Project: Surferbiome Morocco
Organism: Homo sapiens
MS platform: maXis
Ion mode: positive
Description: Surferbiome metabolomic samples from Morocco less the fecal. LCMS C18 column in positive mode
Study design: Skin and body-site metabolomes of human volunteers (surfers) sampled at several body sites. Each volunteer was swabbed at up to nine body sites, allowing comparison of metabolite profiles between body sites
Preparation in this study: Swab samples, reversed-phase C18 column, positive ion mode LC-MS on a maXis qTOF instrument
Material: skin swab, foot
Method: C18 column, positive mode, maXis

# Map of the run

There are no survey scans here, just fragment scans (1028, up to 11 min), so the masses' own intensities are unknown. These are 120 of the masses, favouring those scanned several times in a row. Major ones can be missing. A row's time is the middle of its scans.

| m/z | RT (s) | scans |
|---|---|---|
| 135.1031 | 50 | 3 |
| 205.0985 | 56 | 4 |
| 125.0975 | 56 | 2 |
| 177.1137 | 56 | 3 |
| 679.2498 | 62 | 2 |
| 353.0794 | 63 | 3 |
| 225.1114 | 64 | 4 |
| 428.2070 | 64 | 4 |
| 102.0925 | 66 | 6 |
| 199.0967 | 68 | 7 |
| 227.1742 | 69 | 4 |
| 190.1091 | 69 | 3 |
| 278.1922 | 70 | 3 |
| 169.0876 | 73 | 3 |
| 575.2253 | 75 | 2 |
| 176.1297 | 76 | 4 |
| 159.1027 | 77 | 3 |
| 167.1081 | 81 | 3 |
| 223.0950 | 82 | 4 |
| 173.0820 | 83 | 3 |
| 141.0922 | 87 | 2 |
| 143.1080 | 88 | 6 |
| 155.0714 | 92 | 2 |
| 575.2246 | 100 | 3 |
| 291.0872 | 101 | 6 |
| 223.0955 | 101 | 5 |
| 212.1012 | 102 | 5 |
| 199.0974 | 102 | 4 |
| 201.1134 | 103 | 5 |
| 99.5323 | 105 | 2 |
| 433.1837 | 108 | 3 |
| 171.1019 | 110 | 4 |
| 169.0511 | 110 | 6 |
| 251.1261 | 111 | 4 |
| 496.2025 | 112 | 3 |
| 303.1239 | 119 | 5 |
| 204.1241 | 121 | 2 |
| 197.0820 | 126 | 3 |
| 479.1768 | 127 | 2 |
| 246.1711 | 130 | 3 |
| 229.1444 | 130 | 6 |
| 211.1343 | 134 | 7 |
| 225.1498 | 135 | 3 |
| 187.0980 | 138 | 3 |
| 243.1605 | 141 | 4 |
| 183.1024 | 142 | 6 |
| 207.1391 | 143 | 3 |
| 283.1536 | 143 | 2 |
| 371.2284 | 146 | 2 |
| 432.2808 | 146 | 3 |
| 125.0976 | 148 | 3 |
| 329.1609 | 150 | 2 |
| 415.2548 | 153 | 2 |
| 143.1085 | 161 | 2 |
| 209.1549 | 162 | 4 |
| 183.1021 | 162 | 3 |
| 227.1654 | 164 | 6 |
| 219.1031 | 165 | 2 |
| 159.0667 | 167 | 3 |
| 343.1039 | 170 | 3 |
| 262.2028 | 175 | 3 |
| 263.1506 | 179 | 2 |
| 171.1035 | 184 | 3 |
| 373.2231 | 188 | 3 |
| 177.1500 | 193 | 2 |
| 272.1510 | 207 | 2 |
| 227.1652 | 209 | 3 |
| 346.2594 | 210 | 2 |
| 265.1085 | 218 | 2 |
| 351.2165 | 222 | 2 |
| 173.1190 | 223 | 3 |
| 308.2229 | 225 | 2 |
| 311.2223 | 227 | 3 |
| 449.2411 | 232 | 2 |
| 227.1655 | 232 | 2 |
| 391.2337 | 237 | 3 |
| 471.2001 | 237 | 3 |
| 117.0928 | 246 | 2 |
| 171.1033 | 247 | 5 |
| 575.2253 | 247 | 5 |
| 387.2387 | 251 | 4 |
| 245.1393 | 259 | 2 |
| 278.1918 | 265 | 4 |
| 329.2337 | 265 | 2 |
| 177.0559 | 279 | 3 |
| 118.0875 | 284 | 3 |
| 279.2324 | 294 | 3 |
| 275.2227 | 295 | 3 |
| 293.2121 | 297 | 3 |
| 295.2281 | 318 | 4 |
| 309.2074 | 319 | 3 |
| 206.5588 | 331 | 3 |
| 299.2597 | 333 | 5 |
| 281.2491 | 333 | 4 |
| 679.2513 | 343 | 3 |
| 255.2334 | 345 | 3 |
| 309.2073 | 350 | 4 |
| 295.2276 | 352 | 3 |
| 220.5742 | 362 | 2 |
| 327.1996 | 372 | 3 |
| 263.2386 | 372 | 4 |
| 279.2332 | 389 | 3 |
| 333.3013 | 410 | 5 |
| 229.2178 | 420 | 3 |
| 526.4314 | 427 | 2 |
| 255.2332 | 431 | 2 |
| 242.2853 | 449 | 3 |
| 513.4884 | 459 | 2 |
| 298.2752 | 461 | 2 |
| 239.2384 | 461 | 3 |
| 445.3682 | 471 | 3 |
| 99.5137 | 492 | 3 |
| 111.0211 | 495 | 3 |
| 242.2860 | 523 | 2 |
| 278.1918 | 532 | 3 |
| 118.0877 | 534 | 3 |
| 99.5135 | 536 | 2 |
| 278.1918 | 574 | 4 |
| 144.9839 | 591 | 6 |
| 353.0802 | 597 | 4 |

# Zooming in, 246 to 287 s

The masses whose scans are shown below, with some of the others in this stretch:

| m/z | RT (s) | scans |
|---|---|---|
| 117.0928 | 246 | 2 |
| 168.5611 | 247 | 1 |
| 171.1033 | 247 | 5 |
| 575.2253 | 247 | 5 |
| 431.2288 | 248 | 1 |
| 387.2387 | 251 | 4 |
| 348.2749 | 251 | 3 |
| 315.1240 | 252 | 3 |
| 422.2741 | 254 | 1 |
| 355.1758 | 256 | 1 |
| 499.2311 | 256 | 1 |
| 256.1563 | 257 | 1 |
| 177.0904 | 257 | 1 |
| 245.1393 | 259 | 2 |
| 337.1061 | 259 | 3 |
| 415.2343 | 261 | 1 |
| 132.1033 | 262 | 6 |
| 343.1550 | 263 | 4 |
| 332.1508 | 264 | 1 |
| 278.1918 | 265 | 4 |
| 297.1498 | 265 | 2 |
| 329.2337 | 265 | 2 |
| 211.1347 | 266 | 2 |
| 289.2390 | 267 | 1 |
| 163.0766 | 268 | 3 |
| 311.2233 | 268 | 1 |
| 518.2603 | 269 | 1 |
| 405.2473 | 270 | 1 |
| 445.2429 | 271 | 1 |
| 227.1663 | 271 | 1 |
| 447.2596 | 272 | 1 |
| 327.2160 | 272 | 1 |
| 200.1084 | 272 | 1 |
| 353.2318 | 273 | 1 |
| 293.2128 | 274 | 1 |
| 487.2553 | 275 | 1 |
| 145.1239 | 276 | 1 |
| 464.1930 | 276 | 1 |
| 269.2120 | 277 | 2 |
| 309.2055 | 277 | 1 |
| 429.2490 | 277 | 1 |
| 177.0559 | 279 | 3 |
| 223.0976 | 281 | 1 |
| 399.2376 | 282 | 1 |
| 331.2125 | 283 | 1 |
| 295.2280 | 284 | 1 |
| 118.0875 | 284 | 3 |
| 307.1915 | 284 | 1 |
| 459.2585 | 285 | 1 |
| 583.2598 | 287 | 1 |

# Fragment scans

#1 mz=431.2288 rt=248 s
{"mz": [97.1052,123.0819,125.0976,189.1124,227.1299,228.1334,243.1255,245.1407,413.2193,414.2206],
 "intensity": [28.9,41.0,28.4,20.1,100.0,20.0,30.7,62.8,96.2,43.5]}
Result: Assigned ions: 413.2193 C21H33O8+, 245.1407 C12H21O5+, 243.1255 C12H19O5+, 227.1299 C12H19O4+, 125.0976 C8H13O+, 123.0819 C8H11O+. C21H35O9+; most likely C21H34O9 as [M+H]+. No structure assigned. Estimated probability 0.81.

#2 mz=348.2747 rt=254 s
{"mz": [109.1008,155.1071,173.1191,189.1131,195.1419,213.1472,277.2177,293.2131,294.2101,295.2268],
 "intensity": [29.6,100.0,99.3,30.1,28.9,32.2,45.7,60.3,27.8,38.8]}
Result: Peaks explained: 295.2268 C18H31O3+, 277.2177 C18H29O2+, 173.1191 C9H17O3+, 155.1071 C9H15O2+. Ion formula probably C18H38NO5+.

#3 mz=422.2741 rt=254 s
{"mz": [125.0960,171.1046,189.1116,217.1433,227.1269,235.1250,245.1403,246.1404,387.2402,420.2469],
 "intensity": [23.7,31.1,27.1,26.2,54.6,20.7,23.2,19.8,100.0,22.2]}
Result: Ion formula probably C21H38F2NO5+. This scan alone may not settle the call. Estimated probability 0.84.

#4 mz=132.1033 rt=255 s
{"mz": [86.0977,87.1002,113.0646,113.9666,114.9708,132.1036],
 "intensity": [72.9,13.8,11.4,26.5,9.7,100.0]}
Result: C6H14NO2+; most likely C6H13NO2 as [M+H]+. No structure assigned. This scan alone may not settle the call. Estimated probability 0.89.
Structure candidates for C6H13NO2 [M+H]+, most likely first:
  23% Isoleucine, CCC(C)C(N)C(=O)O
  5% Leucine, CC(C)CC(N)C(=O)O
  72% not listed

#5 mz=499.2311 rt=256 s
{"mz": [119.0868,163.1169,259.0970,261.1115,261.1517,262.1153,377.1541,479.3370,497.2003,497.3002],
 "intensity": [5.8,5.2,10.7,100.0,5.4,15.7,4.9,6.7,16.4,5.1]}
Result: Ion formula probably C26H36NaO8+. This ion alone may not settle the call. Estimated probability 0.58.

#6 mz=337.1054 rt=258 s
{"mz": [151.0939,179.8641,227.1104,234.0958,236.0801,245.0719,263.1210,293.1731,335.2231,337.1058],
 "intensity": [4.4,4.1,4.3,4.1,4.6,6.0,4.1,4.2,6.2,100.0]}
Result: Ion formula C18H18NaO5+; adduct and structure open. This ion alone may not settle the call.

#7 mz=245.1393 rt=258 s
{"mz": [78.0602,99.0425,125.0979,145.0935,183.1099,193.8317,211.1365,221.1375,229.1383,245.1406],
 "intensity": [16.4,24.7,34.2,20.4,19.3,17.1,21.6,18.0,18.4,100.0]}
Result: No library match. No formula scored well.

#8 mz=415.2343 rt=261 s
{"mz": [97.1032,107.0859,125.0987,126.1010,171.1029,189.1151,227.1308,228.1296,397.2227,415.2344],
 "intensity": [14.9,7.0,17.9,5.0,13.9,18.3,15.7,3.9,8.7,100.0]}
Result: Ion formula probably C21H35O8+. May be an in-source fragment. Estimated probability 0.59.

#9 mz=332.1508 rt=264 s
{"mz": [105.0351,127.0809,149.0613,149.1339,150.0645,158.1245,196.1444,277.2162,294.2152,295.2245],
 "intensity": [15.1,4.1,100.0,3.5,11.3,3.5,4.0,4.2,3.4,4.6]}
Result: Likely Diethylene glycol dibenzoate, O=C(OCCOCCOC(=O)c1ccccc1)c1ccccc1 (C18H18O5, [M+NH4]+). This scan alone may not settle the call. Estimated probability 0.72.
Structure candidates for C18H18O5 [M+NH4]+, most likely first:
  72% Diethylene glycol dibenzoate, O=C(OCCOCCOC(=O)c1ccccc1)c1ccccc1
  28% not listed

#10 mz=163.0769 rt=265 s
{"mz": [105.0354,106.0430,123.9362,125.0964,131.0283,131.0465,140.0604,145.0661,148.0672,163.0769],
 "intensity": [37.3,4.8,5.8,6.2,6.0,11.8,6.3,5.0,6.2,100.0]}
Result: Assigned ions: 145.0661 C10H9O+, 105.0354 C7H5O+. C10H11O2+; most likely C10H10O2 as [M+H]+. No structure assigned.

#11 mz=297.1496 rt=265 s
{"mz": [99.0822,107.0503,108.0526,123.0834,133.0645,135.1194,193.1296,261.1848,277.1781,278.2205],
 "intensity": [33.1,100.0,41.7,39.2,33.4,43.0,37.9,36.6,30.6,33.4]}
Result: Ion formula probably C19H21O3+. This scan alone may not settle the call. Some main peaks are unassigned, so the spectrum may be mixed.

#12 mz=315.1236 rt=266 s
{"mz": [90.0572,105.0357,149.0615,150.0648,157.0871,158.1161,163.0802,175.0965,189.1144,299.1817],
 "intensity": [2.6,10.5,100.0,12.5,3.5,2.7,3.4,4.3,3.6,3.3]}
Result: [M+H]+ of C18H18O5; probably Diethylene glycol dibenzoate, O=C(OCCOCCOC(=O)c1ccccc1)c1ccccc1 or a near isomer. Estimated probability 0.84.
Structure candidates for C18H18O5 [M+H]+, most likely first:
  40% Diethylene glycol dibenzoate, O=C(OCCOCCOC(=O)c1ccccc1)c1ccccc1
  60% not listed

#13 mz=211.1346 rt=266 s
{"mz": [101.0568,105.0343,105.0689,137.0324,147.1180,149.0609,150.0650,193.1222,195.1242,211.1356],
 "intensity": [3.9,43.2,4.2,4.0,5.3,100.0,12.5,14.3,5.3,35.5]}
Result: Ion formula C12H19O3+; adduct and structure open. This scan alone may not settle the call. Estimated probability 0.95.

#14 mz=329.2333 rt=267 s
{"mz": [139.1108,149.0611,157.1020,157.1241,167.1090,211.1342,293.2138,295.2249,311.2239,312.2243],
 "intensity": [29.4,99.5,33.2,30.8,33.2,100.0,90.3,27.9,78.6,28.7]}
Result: Assigned product ions: 211.1342 C12H19O3+, 149.0611 C9H9O2+. Ion formula probably C18H33O5+. Estimated probability 0.59.

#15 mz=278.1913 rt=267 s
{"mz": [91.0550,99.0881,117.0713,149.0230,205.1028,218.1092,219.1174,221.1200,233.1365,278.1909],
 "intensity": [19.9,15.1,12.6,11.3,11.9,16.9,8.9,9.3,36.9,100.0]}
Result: Assigned ions: 233.1365 C18H17+, 219.1174 C17H15+, 205.1028 C16H13+, 117.0713 C9H9+, 91.0550 C7H7+. Ion formula C20H24N+; adduct and structure open.

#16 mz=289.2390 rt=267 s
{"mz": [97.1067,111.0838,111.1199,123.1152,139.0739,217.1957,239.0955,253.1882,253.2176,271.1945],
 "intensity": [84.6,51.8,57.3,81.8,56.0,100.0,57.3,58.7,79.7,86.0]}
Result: Assigned product ions: 253.2176 C16H29O2+, 217.1957 C16H25+. Ion formula probably C16H33O4+. Some main peaks are unassigned, so the spectrum may be mixed.

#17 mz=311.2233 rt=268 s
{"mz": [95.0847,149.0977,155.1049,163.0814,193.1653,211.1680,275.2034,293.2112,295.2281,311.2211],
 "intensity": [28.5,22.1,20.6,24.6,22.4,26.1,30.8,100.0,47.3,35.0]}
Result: Assigned product ions: 293.2112 C18H29O3+, 275.2034 C18H27O2+. Ion formula C18H31O4+; adduct and structure open.

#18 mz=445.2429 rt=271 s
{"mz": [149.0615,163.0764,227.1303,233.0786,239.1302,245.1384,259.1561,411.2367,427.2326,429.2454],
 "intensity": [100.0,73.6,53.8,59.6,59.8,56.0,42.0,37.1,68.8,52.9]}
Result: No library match. No formula scored well. Precursor loses H2O to 427.2326.

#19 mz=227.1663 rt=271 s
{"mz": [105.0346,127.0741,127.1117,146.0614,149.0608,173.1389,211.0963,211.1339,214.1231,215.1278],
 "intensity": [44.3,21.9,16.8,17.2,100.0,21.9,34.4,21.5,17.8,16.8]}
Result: Fragment formulas: 211.1339 C12H19O3+, 127.1117 C8H15O+, 105.0346 C7H5O+. Ion formula probably C13H23O3+. Some main peaks are unassigned, so the spectrum may be mixed.

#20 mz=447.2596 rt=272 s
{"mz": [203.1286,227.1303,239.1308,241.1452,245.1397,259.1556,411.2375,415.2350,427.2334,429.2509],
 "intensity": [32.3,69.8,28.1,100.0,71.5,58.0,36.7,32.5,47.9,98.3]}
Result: Ion formula probably C22H39O9+. This scan alone may not settle the call. Estimated probability 0.57.

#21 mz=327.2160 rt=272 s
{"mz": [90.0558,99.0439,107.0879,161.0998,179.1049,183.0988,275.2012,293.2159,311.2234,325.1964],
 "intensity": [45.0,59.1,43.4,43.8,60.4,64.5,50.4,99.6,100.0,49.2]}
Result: Ion formula probably C18H31O5+. This scan alone may not settle the call.

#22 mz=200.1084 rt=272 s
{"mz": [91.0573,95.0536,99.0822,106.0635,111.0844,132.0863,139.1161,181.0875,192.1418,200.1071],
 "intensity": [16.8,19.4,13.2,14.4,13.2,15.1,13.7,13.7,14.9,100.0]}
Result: Ion formula probably C13H14NO+. This scan alone may not settle the call. Some main peaks are unassigned, so the spectrum may be mixed.

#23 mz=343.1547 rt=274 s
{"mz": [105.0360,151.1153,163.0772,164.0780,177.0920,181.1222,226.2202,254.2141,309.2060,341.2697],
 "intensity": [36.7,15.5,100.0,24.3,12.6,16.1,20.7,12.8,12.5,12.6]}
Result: Peaks explained: 181.1222 C11H17O2+, 177.0920 C11H13O2+, 163.0772 C10H11O2+, 105.0360 C7H5O+. [M+H]+ of C20H22O5; a weak lead is Di(propylene glycol) dibenzoate, CC(COCC(C)OC(=O)c1ccccc1)OC(=O)c1ccccc1 or something close to it.

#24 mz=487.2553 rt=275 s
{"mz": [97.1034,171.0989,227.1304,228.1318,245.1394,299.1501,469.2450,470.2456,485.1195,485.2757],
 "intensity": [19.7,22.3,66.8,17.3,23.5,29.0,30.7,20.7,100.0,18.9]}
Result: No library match. No formula scored well. Precursor loses H2O to 469.2450. By mass alone: 97.1034 C7H13+.

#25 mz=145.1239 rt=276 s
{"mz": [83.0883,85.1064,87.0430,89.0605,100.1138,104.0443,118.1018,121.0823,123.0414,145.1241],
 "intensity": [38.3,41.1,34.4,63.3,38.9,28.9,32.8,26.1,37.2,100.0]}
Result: Ion formula probably C8H17O2+. Some main peaks are unassigned, so the spectrum may be mixed.

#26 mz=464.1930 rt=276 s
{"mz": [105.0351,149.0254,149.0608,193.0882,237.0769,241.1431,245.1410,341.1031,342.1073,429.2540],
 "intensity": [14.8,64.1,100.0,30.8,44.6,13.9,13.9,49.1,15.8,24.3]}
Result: C23H30NO9+; most likely C23H26O9 as [M+NH4]+. No structure assigned. This scan alone may not settle the call. Estimated probability 0.91.
Structure candidates for C23H26O9 [M+NH4]+, most likely first:
  20% O=C(OCCOCCOC(=O)c1ccccc1C(=O)OCCOCCO)c1ccccc1 (in silico)
  80% not listed

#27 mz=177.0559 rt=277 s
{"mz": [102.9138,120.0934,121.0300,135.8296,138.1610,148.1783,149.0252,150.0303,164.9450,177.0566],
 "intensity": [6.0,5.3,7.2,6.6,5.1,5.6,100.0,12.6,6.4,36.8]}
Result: [M+H-H2O]+ of C10H10O4; best candidate, uncertain: Monoethyl phthalate, CCOC(=O)c1ccccc1C(=O)O. This scan alone may not settle the call. Estimated probability 0.56.
Structure candidates for C10H10O4 [M+H-H2O]+, most likely first:
  56% Monoethyl phthalate, CCOC(=O)c1ccccc1C(=O)O
  44% not listed

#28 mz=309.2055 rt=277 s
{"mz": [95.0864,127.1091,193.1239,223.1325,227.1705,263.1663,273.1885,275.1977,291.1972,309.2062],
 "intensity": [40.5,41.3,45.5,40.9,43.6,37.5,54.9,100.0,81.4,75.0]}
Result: Ion formula probably C18H29O4+. This scan alone may not settle the call.

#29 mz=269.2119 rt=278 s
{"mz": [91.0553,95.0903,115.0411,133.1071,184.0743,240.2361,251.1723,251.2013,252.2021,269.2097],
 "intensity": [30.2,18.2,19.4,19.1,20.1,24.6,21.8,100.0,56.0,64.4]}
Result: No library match. No formula scored well. Precursor loses H2O to 251.2013.

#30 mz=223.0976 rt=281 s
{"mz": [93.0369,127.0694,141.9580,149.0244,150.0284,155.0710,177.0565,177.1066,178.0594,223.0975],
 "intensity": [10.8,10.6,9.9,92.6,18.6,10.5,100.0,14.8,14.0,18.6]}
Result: Fragments: 177.0565 C10H9O3+, 155.0710 C8H11O3+, 149.0244 C8H5O3+. [M+H]+ of C12H14O4; best candidate, uncertain: Diethyl phthalate, CCOC(=O)c1ccccc1C(=O)OCC. Estimated probability 0.56.
Structure candidates for C12H14O4 [M+H]+, most likely first:
  56% Diethyl phthalate, CCOC(=O)c1ccccc1C(=O)OCC
  5% 2,2-diethoxy-1-benzofuran-3-one, CCOC1(OCC)Oc2ccccc2C1=O
  39% not listed

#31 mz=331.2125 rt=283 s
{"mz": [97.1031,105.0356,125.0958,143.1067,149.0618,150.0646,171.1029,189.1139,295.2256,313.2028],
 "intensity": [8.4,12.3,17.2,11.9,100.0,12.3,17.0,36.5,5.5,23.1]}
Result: Fragments: 313.2028 C17H29O5+, 189.1139 C9H17O4+, 149.0618 C9H9O2+. Ion formula probably C17H31O6+. Estimated probability 0.70.
Structure candidates for C17H30O6 [M+H]+, most likely first:
  10% O=C(O)CCCCCCCOC(=O)CCCCCCCC(=O)O (in silico)
  90% not listed

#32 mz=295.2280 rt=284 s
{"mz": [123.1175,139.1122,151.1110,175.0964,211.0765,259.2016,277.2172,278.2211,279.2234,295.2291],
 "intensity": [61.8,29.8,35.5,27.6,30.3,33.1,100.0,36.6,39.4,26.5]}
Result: Fragments: 277.2172 C18H29O2+, 139.1122 C9H15O+, 123.1175 C9H15+. Ion formula probably C18H31O3+. Some main peaks are unassigned, so the spectrum may be mixed.

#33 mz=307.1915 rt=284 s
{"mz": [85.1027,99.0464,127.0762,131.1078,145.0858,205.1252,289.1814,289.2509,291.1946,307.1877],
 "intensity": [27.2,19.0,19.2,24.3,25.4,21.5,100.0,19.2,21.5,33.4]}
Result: Ion formula probably C18H27O4+. This scan alone may not settle the call.

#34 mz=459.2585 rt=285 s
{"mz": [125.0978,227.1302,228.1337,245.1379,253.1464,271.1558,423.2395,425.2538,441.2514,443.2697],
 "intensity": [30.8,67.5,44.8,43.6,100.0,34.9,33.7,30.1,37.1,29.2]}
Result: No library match. No formula scored well. Precursor loses H2O to 441.2514, 2 H2O to 423.2395.

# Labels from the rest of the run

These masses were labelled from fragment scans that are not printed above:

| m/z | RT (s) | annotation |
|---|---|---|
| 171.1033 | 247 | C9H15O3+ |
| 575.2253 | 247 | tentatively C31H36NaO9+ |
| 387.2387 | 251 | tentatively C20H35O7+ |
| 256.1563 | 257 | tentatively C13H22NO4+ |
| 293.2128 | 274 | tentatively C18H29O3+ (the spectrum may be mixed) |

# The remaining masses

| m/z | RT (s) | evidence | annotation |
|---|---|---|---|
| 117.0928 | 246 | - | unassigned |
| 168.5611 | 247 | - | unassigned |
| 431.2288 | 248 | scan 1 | probably C21H34O9 [M+H]+ |
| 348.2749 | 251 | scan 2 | tentatively C18H38NO5+ |
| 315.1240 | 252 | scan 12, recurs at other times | likely Diethylene glycol dibenzoate or an isomer, C18H18O5 [M+H]+, usually a lab contaminant (perhaps background, or a peak's tail) |
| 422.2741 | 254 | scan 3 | tentatively C21H38F2NO5+ |
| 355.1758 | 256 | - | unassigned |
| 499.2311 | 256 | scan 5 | tentatively C26H36NaO8+ |
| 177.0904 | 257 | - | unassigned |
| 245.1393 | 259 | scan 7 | unassigned |
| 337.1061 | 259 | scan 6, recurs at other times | probably C18H18NaO5+ (perhaps background, or a peak's tail) |
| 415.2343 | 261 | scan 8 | tentatively C21H35O8+ |
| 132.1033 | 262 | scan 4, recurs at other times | probably C6H13NO2 [M+H]+ (perhaps background, or a peak's tail) |
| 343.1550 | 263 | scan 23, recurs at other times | tentatively Di(propylene glycol) dibenzoate or an isomer, C20H22O5 [M+H]+, usually a lab contaminant (perhaps background, or a peak's tail) |
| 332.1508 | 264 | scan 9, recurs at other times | likely Diethylene glycol dibenzoate, C18H18O5 [M+NH4]+, usually a lab contaminant (perhaps background, or a peak's tail) |
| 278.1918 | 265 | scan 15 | probably C20H24N+ |
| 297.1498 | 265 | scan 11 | tentatively C19H21O3+ (the spectrum may be mixed) |
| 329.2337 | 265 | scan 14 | tentatively C18H33O5+ |
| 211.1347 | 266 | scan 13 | probably C12H19O3+ |
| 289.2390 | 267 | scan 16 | tentatively C16H33O4+ (the spectrum may be mixed) |
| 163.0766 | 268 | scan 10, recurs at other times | probably C10H10O2 [M+H]+ (perhaps background, or a peak's tail) |
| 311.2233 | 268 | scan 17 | probably C18H31O4+ |
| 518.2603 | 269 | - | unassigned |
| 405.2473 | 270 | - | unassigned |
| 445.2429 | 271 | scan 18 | unassigned |
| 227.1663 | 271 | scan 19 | tentatively C13H23O3+ (the spectrum may be mixed) |
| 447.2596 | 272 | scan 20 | tentatively C22H39O9+ |
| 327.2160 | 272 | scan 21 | tentatively C18H31O5+ |
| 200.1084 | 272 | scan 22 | tentatively C13H14NO+ (the spectrum may be mixed) |
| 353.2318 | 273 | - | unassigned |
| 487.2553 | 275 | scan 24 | unassigned |
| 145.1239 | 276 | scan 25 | tentatively C8H17O2+ (the spectrum may be mixed) |
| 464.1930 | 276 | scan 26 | probably C23H26O9 [M+NH4]+ |
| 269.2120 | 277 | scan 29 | unassigned |
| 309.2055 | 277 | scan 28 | tentatively C18H29O4+ |
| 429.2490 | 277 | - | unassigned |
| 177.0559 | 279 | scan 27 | tentatively Monoethyl phthalate, C10H10O4 [M+H-H2O]+, usually a lab contaminant |
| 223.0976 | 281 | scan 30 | tentatively Diethyl phthalate, C12H14O4 [M+H]+, usually a lab contaminant |
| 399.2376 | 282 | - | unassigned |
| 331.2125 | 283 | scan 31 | tentatively C17H31O6+ |
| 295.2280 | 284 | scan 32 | tentatively C18H31O3+ (the spectrum may be mixed) |
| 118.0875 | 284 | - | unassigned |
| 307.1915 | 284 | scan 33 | tentatively C18H27O4+ |
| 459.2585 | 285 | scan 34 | unassigned |
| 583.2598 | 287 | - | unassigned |